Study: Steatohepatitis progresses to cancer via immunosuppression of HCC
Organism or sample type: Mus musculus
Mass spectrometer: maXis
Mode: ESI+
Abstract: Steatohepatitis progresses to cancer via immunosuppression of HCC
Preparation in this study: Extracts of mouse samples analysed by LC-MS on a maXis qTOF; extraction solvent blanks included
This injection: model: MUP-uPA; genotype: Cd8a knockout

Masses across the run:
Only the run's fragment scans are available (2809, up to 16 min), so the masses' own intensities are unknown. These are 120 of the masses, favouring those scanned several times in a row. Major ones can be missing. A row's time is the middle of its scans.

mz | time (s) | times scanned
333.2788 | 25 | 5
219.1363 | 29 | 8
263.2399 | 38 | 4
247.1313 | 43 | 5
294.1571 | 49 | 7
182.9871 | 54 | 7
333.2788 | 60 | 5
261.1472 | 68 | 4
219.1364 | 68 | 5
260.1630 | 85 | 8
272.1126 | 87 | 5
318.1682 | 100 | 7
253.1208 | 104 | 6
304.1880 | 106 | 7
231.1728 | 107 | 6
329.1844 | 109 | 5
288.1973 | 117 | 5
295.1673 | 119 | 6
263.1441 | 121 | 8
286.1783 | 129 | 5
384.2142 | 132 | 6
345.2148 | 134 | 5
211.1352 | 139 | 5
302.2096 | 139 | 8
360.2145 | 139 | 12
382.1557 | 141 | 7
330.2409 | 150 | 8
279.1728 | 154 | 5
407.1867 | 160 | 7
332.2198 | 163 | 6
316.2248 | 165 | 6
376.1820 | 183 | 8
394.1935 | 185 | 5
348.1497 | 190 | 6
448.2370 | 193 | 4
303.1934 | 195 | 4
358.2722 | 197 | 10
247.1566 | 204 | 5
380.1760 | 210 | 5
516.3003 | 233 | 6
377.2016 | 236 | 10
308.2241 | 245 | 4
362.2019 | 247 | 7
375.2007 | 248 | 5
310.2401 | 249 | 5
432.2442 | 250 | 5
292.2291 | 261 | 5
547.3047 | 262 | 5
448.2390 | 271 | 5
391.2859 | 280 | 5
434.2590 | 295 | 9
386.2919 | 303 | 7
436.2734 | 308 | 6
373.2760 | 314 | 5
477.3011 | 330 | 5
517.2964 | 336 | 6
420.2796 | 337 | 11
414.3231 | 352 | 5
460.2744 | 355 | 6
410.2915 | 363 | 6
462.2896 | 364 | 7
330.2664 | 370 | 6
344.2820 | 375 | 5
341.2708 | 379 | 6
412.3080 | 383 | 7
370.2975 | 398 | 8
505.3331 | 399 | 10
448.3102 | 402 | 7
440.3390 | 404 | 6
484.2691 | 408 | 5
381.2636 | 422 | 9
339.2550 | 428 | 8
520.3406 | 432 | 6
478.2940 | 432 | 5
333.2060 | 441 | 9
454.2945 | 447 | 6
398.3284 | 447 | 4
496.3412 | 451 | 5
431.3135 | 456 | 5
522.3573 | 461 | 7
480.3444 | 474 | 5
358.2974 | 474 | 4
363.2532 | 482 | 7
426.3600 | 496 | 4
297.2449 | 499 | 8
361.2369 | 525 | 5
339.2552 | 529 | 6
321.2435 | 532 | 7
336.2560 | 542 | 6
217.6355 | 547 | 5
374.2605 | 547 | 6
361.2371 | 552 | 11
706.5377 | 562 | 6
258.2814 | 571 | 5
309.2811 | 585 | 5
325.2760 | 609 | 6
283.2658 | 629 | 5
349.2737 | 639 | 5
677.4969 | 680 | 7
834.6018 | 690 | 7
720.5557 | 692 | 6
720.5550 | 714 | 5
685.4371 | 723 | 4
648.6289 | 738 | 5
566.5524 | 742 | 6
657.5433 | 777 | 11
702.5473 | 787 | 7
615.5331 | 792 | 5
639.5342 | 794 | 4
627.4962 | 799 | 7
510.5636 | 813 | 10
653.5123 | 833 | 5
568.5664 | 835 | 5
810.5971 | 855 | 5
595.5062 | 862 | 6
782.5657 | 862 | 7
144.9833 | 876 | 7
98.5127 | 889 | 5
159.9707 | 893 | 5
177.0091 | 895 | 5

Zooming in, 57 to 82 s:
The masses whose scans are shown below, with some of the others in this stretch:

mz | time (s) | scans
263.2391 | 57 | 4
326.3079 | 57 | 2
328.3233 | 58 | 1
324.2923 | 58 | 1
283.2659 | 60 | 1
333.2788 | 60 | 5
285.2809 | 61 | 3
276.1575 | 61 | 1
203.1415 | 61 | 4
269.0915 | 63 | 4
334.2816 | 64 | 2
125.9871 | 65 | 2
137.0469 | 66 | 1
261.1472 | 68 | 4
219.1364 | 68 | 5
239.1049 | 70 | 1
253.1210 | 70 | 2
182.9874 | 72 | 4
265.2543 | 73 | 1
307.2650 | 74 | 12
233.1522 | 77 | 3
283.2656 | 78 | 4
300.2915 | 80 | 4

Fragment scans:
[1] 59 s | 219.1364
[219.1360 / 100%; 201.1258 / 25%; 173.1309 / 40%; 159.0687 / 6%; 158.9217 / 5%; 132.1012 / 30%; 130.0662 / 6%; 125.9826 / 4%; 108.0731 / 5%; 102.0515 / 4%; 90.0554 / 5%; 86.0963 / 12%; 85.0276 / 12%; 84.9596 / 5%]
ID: Best ion formula, uncertain: C9H19N2O4+. This scan alone may not settle the call.
Peaks:
m/z 85.0276 C4H5O2+
m/z 86.0963 C5H12N+
m/z 90.0554 C3H8NO2+
m/z 130.0662 C9H8N+
m/z 132.1012 C6H14NO2+ loss of C3H5NO2
m/z 173.1309 C8H17N2O2+ loss of CH2O2
m/z 201.1258 C9H17N2O3+ loss of H2O
m/z 219.1360 C9H19N2O4+ precursor
Possible structures for C9H18N2O4 [M+H]+ (probability):
23% Serylleucine, CC(C)CC(NC(=O)C(N)CO)C(=O)O
5% CC(C)CC(NC(=O)C(O)CN)C(=O)O
72% not listed

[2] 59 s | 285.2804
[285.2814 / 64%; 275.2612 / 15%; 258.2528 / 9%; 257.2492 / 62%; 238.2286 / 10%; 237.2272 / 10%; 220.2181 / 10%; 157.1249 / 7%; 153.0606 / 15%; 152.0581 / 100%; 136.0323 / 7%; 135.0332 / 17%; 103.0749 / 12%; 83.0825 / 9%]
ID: The ion is C18H37O2+.

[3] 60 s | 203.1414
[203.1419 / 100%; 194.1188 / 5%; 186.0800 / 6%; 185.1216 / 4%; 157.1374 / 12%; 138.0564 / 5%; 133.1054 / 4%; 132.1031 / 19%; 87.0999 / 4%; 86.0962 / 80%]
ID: Best ion formula, uncertain: C9H19N2O3+.
Peaks:
m/z 86.0962 C5H12N+
m/z 132.1031 C6H14NO2+ loss of C3H5NO
m/z 203.1419 C9H19N2O3+ precursor
Possible structures for C9H18N2O3 [M+H]+ (probability):
22% Ala-Leu, CC(C)CC(NC(=O)C(C)N)C(=O)O
7% Ala-Ile, CCC(C)C(NC(=O)C(C)N)C(=O)O
4% H-Beta-Ala-Leu-OH, CC(C)CC(NC(=O)CCN)C(=O)O
67% not listed

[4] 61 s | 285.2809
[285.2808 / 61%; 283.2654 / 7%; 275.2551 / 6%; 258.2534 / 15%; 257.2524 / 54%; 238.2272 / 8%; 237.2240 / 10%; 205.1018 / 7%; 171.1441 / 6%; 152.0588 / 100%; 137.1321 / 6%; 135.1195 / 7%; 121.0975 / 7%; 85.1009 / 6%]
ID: The ion is C18H37O2+. This scan alone may not settle the call. Some main peaks are unassigned, so the spectrum may be mixed.

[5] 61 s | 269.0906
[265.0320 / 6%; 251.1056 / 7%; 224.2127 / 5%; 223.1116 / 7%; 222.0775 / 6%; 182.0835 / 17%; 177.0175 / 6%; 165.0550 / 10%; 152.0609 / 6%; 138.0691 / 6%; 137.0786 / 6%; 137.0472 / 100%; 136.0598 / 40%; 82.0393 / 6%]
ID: Best ion formula, uncertain: C10H13N4O5+.
Peaks:
m/z 82.0393 C3H4N3+
m/z 137.0472 C5H5N4O+
m/z 182.0835 C9H12NO3+ loss of CHN3O2
Possible structures for C10H12N4O5 [M+H]+ (probability):
15% Allopurinol riboside, OCC1OC(n2ncc3c(O)ncnc32)C(O)C1O
85% not listed

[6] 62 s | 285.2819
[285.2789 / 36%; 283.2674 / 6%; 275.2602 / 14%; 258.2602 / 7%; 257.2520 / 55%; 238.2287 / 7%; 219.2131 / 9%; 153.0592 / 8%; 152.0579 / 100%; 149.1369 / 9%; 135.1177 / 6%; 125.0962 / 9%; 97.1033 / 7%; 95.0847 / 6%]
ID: The ion is C18H37O2+. This scan alone may not settle the call. Some main peaks are unassigned, so the spectrum may be mixed.

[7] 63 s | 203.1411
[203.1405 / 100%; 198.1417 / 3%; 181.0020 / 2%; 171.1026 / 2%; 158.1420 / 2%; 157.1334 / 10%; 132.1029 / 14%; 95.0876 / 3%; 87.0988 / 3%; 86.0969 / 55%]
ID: Best ion formula, uncertain: C9H19N2O3+.
Peaks:
m/z 86.0969 C5H12N+
m/z 95.0876 C7H11+
m/z 132.1029 C6H14NO2+ loss of C3H5NO
m/z 157.1334 C8H17N2O+ loss of CH2O2
m/z 203.1405 C9H19N2O3+ precursor
Possible structures for C9H18N2O3 [M+H]+ (probability):
14% Ala-Ile, CCC(C)C(NC(=O)C(C)N)C(=O)O
10% H-Beta-Ala-Leu-OH, CC(C)CC(NC(=O)CCN)C(=O)O
10% Ala-Leu, CC(C)CC(NC(=O)C(C)N)C(=O)O
66% not listed

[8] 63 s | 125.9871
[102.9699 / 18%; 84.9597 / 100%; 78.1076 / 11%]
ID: Best ion formula, uncertain: C3H6Cl2N+. This scan alone may not settle the call.
Peaks:
m/z 84.9597 CH3Cl2+ loss of C2H3N

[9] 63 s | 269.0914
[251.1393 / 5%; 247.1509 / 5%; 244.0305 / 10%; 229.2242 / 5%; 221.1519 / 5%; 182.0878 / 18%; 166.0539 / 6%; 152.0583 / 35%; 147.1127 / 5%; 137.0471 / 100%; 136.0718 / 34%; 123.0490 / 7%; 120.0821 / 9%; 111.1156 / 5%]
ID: Tentatively Inosine, O=c1nc[nH]c2c1ncn2C1OC(CO)C(O)C1O (C10H12N4O5, [M+H]+). This scan alone may not settle the call.
Peaks:
m/z 120.0821 C8H10N+
m/z 137.0471 C5H5N4O+
Possible structures for C10H12N4O5 [M+H]+ (probability):
65% Inosine, O=c1nc[nH]c2c1ncn2C1OC(CO)C(O)C1O
3% Allopurinol riboside, OCC1OC(n2ncc3c(O)ncnc32)C(O)C1O
32% not listed

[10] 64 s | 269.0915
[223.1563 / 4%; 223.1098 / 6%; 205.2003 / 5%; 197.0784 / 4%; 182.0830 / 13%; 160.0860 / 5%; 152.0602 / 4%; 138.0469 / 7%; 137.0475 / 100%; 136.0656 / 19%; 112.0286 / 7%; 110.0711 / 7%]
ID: [M+H]+ of C10H12N4O5, probably Inosine, O=c1nc[nH]c2c1ncn2C1OC(CO)C(O)C1O. This scan alone may not settle the call.
Peaks:
m/z 110.0711 C5H8N3+
m/z 137.0475 C5H5N4O+
m/z 182.0830 C9H12NO3+ loss of CHN3O2
Possible structures for C10H12N4O5 [M+H]+ (probability):
70% Inosine, O=c1nc[nH]c2c1ncn2C1OC(CO)C(O)C1O
30% not listed

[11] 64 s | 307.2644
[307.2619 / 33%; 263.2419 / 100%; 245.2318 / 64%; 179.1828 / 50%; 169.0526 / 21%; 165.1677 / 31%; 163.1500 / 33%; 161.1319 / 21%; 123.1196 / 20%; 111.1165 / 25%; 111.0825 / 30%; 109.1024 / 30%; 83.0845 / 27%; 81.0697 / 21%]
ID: The ion is C20H35O2+. Some main peaks are unassigned, so the spectrum may be mixed.

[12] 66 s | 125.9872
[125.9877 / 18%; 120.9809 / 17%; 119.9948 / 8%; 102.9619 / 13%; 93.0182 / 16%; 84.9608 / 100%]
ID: Likely inorganic or metal-containing ion.

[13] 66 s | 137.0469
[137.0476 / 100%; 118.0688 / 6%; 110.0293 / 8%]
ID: Best ion formula, uncertain: C5H5N4O+. This scan alone may not settle the call.

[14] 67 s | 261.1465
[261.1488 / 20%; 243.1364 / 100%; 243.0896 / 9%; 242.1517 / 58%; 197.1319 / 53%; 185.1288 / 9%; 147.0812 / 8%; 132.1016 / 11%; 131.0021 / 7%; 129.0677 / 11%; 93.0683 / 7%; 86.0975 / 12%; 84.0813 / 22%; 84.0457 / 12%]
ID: Best ion formula, uncertain: C11H21N2O5+. This scan alone may not settle the call.
Peaks:
m/z 84.0457 C4H6NO+
m/z 84.0813 C5H10N+
m/z 86.0975 C5H12N+
m/z 93.0683 C2H9N2O2+
m/z 129.0677 C5H9N2O2+
m/z 132.1016 C6H14NO2+
m/z 147.0812 C10H11O+
m/z 185.1288 C9H17N2O2+ loss of C2H4O3
m/z 197.1319 C10H17N2O2+ loss of CH2O2 + H2O
m/z 243.1364 C11H19N2O4+ loss of H2O
m/z 261.1488 C11H21N2O5+ precursor

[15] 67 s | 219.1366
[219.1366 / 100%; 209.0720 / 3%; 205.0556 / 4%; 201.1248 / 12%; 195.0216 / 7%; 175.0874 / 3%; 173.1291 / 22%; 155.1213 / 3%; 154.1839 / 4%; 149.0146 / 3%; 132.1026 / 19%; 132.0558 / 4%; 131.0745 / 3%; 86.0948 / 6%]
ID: C9H19N2O4+; most likely C9H18N2O4 as [M+H]+. No structure assigned. Likely class: Carboxylic acids and derivatives. This scan alone may not settle the call.
Peaks:
m/z 132.1026 C6H14NO2+ loss of C3H5NO2
m/z 173.1291 C8H17N2O2+ loss of CH2O2
m/z 201.1248 C9H17N2O3+ loss of H2O
m/z 219.1366 C9H19N2O4+ precursor
Possible structures for C9H18N2O4 [M+H]+ (probability):
28% Serylleucine, CC(C)CC(NC(=O)C(N)CO)C(=O)O
7% Ser-Ile, CCC(C)C(NC(=O)C(N)CO)C(=O)O
65% not listed

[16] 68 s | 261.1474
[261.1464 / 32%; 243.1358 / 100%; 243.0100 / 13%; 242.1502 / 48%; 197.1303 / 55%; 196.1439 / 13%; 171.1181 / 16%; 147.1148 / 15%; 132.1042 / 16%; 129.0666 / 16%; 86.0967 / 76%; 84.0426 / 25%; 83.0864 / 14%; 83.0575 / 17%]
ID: Best ion formula, uncertain: C11H21N2O5+. This scan alone may not settle the call.
Peaks:
m/z 83.0864 C6H11+
m/z 86.0967 C5H12N+
m/z 129.0666 C5H9N2O2+
m/z 132.1042 C6H14NO2+
m/z 147.1148 C6H15N2O2+
m/z 197.1303 C10H17N2O2+ loss of CH2O2 + H2O
m/z 243.1358 C11H19N2O4+ loss of H2O
m/z 261.1464 C11H21N2O5+ precursor

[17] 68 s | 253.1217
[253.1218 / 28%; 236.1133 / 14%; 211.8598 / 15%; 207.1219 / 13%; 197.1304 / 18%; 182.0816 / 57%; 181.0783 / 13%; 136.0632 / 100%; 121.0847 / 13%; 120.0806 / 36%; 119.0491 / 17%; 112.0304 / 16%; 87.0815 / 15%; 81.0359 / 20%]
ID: Best ion formula, uncertain: C12H17N2O4+. This scan alone may not settle the call.
Peaks:
m/z 81.0359 C5H5O+
m/z 87.0815 C5H11O+
m/z 119.0491 C8H7O+
m/z 120.0806 C8H10N+
m/z 181.0783 C12H9N2+
m/z 182.0816 C9H12NO3+ loss of C3H5NO
m/z 197.1304 C10H17N2O2+ loss of C2O2
m/z 253.1218 C12H17N2O4+ precursor
Possible structures for C12H16N2O4 [M+H]+ (probability):
7% CC(N)C(=O)NC(Cc1ccc(O)cc1)C(=O)O
3% H-Phe-Ser-OH, NC(Cc1ccccc1)C(=O)NC(CO)C(=O)O
90% not listed

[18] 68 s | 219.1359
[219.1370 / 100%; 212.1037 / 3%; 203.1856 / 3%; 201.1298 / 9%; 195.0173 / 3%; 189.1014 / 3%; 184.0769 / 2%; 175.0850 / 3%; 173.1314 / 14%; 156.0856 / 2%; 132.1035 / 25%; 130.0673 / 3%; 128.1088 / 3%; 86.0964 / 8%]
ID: Tentatively Serylleucine, CC(C)CC(NC(=O)C(N)CO)C(=O)O or a related isomer (C9H18N2O4, [M+H]+).
Peaks:
m/z 86.0964 C5H12N+
m/z 128.1088 C7H14NO+ loss of C2H5NO3
m/z 130.0673 C9H8N+
m/z 132.1035 C6H14NO2+ loss of C3H5NO2
m/z 173.1314 C8H17N2O2+ loss of CH2O2
m/z 219.1370 C9H19N2O4+ precursor

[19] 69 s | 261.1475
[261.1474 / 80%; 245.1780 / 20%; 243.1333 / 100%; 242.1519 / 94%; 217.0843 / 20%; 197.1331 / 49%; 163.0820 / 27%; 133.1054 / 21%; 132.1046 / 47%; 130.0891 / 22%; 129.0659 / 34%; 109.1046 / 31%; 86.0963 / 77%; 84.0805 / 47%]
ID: Best ion formula, uncertain: C11H21N2O5+. This scan alone may not settle the call.

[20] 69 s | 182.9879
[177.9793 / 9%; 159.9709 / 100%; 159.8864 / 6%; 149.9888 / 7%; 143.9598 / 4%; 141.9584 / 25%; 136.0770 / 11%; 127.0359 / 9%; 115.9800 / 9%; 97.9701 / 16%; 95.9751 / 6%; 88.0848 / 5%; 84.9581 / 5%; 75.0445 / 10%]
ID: Likely inorganic or metal-containing ion.

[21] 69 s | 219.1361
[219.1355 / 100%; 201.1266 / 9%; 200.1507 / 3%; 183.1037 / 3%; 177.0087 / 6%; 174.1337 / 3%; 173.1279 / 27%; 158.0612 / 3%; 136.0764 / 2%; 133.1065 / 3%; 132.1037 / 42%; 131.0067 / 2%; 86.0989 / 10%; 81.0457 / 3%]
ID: C9H19N2O4+; most likely C9H18N2O4 as [M+H]+. No structure assigned.
Peaks:
m/z 81.0457 C4H5N2+
m/z 132.1037 C6H14NO2+ loss of C3H5NO2
m/z 136.0764 C8H10NO+
m/z 173.1279 C8H17N2O2+ loss of CH2O2
m/z 201.1266 C9H17N2O3+ loss of H2O
m/z 219.1355 C9H19N2O4+ precursor
Possible structures for C9H18N2O4 [M+H]+ (probability):
20% Serylleucine, CC(C)CC(NC(=O)C(N)CO)C(=O)O
8% CC(C)CC(NC(=O)C(O)CN)C(=O)O
72% not listed

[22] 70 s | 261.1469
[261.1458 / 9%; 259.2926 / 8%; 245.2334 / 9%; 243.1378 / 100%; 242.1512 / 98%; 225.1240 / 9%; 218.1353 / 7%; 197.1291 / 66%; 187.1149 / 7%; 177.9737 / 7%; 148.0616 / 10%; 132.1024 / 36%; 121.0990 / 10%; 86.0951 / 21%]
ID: Tentatively gamma-Glutamylleucine, CC(C)CC(NC(=O)CCC(N)C(=O)O)C(=O)O or a related isomer (C11H20N2O5, [M+H]+). This scan alone may not settle the call.
Peaks:
m/z 86.0951 C5H12N+
m/z 121.0990 C4H13N2O2+
m/z 132.1024 C6H14NO2+
m/z 148.0616 C5H10NO4+
m/z 197.1291 C10H17N2O2+ loss of CH2O2 + H2O
m/z 225.1240 C11H17N2O3+ loss of 2 H2O
m/z 243.1378 C11H19N2O4+ loss of H2O
m/z 261.1458 C11H21N2O5+ precursor
Possible structures for C11H20N2O5 [M+H]+ (probability):
31% gamma-Glutamylleucine, CC(C)CC(NC(=O)CCC(N)C(=O)O)C(=O)O
69% not listed

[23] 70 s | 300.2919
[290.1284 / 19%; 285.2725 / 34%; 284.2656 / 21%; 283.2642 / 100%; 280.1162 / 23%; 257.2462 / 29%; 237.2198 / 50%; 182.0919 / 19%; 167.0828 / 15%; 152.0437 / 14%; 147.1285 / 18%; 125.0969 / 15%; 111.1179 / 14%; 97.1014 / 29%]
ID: Best ion formula, uncertain: C18H38NO2+.

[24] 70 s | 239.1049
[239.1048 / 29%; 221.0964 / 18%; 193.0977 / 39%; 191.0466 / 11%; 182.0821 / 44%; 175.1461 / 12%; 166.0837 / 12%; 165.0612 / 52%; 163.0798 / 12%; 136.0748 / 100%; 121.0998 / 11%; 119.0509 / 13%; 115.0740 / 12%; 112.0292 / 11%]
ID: Tentatively Gly-Tyr, NCC(=O)NC(Cc1ccc(O)cc1)C(=O)O or a related isomer (C11H14N2O4, [M+H]+). Likely class: Carboxylic acids and derivatives.
Peaks:
m/z 119.0509 C8H7O+
m/z 136.0748 C8H10NO+
m/z 182.0821 C9H12NO3+ loss of C2H3NO
m/z 191.0466 C9H7N2O3+
m/z 193.0977 C10H13N2O2+ loss of CH2O2
m/z 239.1048 C11H15N2O4+ precursor

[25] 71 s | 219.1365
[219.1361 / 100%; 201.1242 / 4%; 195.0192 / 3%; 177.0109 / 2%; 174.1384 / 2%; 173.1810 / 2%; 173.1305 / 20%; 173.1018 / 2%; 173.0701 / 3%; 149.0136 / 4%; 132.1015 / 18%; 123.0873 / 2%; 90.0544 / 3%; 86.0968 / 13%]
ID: C9H19N2O4+; most likely C9H18N2O4 as [M+H]+. No structure assigned. This scan alone may not settle the call.
Peaks:
m/z 86.0968 C5H12N+
m/z 90.0544 C3H8NO2+
m/z 132.1015 C6H14NO2+ loss of C3H5NO2
m/z 173.1305 C8H17N2O2+ loss of CH2O2
m/z 201.1242 C9H17N2O3+ loss of H2O
m/z 219.1361 C9H19N2O4+ precursor
Possible structures for C9H18N2O4 [M+H]+ (probability):
16% Serylleucine, CC(C)CC(NC(=O)C(N)CO)C(=O)O
6% CC(C)CC(NC(=O)C(O)CN)C(=O)O
78% not listed

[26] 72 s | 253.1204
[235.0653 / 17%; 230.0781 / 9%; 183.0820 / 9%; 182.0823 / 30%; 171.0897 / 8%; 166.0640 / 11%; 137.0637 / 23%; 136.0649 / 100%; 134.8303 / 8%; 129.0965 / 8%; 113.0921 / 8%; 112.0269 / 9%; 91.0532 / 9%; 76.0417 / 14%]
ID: Best ion formula, uncertain: C12H17N2O4+. This scan alone may not settle the call.
Peaks:
m/z 76.0417 C2H6NO2+
m/z 91.0532 C7H7+
m/z 182.0823 C9H12NO3+ loss of C3H5NO
Possible structures for C12H16N2O4 [M+H]+ (probability):
8% CC(N)C(=O)NC(Cc1ccc(O)cc1)C(=O)O
3% H-Phe-Ser-OH, NC(Cc1ccccc1)C(=O)NC(CO)C(=O)O
89% not listed

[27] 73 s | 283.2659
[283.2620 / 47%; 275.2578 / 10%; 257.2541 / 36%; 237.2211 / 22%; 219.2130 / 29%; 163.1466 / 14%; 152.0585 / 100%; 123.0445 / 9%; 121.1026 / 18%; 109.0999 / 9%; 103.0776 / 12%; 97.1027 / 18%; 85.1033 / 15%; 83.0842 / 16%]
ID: Best ion formula, uncertain: C18H35O2+.

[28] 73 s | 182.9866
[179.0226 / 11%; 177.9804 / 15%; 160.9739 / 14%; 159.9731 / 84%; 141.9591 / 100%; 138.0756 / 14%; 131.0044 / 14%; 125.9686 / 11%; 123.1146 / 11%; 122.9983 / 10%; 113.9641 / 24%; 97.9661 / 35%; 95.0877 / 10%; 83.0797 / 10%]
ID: Likely inorganic or metal-containing ion.

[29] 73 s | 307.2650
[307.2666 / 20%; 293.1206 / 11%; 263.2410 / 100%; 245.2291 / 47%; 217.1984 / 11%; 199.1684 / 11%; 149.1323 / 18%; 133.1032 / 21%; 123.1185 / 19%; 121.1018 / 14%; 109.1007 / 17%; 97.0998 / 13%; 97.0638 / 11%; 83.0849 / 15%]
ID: Best ion formula, uncertain: C20H35O2+.
Peaks:
m/z 83.0849 C6H11+
m/z 97.0638 C6H9O+
m/z 109.1007 C8H13+
m/z 121.1018 C9H13+
m/z 123.1185 C9H15+
m/z 133.1032 C10H13+
m/z 149.1323 C11H17+
m/z 199.1684 C12H23O2+
m/z 217.1984 C16H25+ loss of C4H10O2
m/z 245.2291 C18H29+ loss of C2H6O2
m/z 263.2410 C18H31O+ loss of C2H4O
m/z 307.2666 C20H35O2+ precursor

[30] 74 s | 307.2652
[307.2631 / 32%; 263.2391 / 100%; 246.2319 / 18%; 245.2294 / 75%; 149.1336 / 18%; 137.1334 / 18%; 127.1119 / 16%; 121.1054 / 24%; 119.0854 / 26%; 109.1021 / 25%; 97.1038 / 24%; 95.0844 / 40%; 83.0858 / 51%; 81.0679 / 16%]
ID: Best ion formula, uncertain: C20H35O2+.
Peaks:
m/z 83.0858 C6H11+
m/z 95.0844 C7H11+
m/z 109.1021 C8H13+
m/z 119.0854 C9H11+
m/z 127.1119 C8H15O+
m/z 137.1334 C10H17+
m/z 149.1336 C11H17+
m/z 245.2294 C18H29+ loss of C2H6O2
m/z 263.2391 C18H31O+ loss of C2H4O
m/z 307.2631 C20H35O2+ precursor

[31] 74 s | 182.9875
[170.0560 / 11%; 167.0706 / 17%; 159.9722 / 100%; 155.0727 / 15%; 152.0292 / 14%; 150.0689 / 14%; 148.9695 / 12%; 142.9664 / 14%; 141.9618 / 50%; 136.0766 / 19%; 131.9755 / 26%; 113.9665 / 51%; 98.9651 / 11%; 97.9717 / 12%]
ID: Likely inorganic or metal-containing ion.

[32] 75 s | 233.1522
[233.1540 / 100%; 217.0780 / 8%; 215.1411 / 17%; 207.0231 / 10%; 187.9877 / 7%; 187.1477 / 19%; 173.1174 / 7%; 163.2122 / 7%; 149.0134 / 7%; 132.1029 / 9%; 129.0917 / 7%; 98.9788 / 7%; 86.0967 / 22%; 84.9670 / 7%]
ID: The ion is C10H21N2O4+. This scan alone may not settle the call.

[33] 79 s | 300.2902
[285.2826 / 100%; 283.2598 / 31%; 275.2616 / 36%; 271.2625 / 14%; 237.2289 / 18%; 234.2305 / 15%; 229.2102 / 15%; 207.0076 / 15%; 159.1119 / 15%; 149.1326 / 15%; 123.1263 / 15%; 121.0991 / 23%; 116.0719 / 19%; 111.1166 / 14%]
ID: Best ion formula, uncertain: C18H38NO2+. Some main peaks are unassigned, so the spectrum may be mixed.

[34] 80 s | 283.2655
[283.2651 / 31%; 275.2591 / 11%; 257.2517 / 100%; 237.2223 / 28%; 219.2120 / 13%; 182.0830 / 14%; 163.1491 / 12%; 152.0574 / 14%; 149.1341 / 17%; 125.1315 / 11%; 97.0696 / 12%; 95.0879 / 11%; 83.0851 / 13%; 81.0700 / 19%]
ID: Best ion formula, uncertain: C18H35O2+.
Peaks:
m/z 81.0700 C6H9+
m/z 83.0851 C6H11+
m/z 95.0879 C7H11+
m/z 125.1315 C9H17+
m/z 149.1341 C11H17+
m/z 219.2120 C16H27+
m/z 237.2223 C16H29O+ loss of C2H6O
m/z 257.2517 C16H33O2+ loss of C2H2
m/z 283.2651 C18H35O2+ precursor
Possible structures for C18H34O2 [M+H]+ (probability):
21% Pentadecyl acrylate, C=CC(=O)OCCCCCCCCCCCCCCC
79% not listed

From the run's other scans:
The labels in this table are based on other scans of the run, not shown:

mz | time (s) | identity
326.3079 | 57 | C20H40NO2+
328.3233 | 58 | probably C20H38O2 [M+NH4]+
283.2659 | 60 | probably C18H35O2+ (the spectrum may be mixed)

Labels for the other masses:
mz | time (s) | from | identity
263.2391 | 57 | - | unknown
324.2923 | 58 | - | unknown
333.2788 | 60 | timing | probably [M+Na]+ of the molecule that gives 328.3233 (C20H38O2)
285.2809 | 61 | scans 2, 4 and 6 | probably C18H37O2+
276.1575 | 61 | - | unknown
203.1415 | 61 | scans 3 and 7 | tentatively C9H19N2O3+
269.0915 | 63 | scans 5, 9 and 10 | likely Inosine, C10H12N4O5 [M+H]+
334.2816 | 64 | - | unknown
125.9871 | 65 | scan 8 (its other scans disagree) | tentatively C3H6Cl2N+
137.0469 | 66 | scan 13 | tentatively C5H5N4O+
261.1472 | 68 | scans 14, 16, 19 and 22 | tentatively gamma-Glutamylleucine or an isomer, C11H20N2O5 [M+H]+
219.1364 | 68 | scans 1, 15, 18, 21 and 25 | tentatively Serylleucine or an isomer, C9H18N2O4 [M+H]+
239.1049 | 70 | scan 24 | tentatively Gly-Tyr or an isomer, C11H14N2O4 [M+H]+
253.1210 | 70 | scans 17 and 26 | tentatively C12H17N2O4+
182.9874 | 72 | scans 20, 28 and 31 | probably an inorganic or metal-containing ion
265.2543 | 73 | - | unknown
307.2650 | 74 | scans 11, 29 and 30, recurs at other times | probably C20H35O2+ (the spectrum may be mixed) (perhaps background, or a peak's tail)
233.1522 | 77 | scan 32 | probably C10H21N2O4+
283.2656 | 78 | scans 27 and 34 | tentatively C18H35O2+
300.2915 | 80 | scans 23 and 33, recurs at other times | tentatively C18H38NO2+ (perhaps background, or a peak's tail)

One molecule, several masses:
- At 58 s, 2 masses probably come from one molecule, C20H38O2: 328.3233 [M+NH4]+ and 333.2788 [M+Na]+.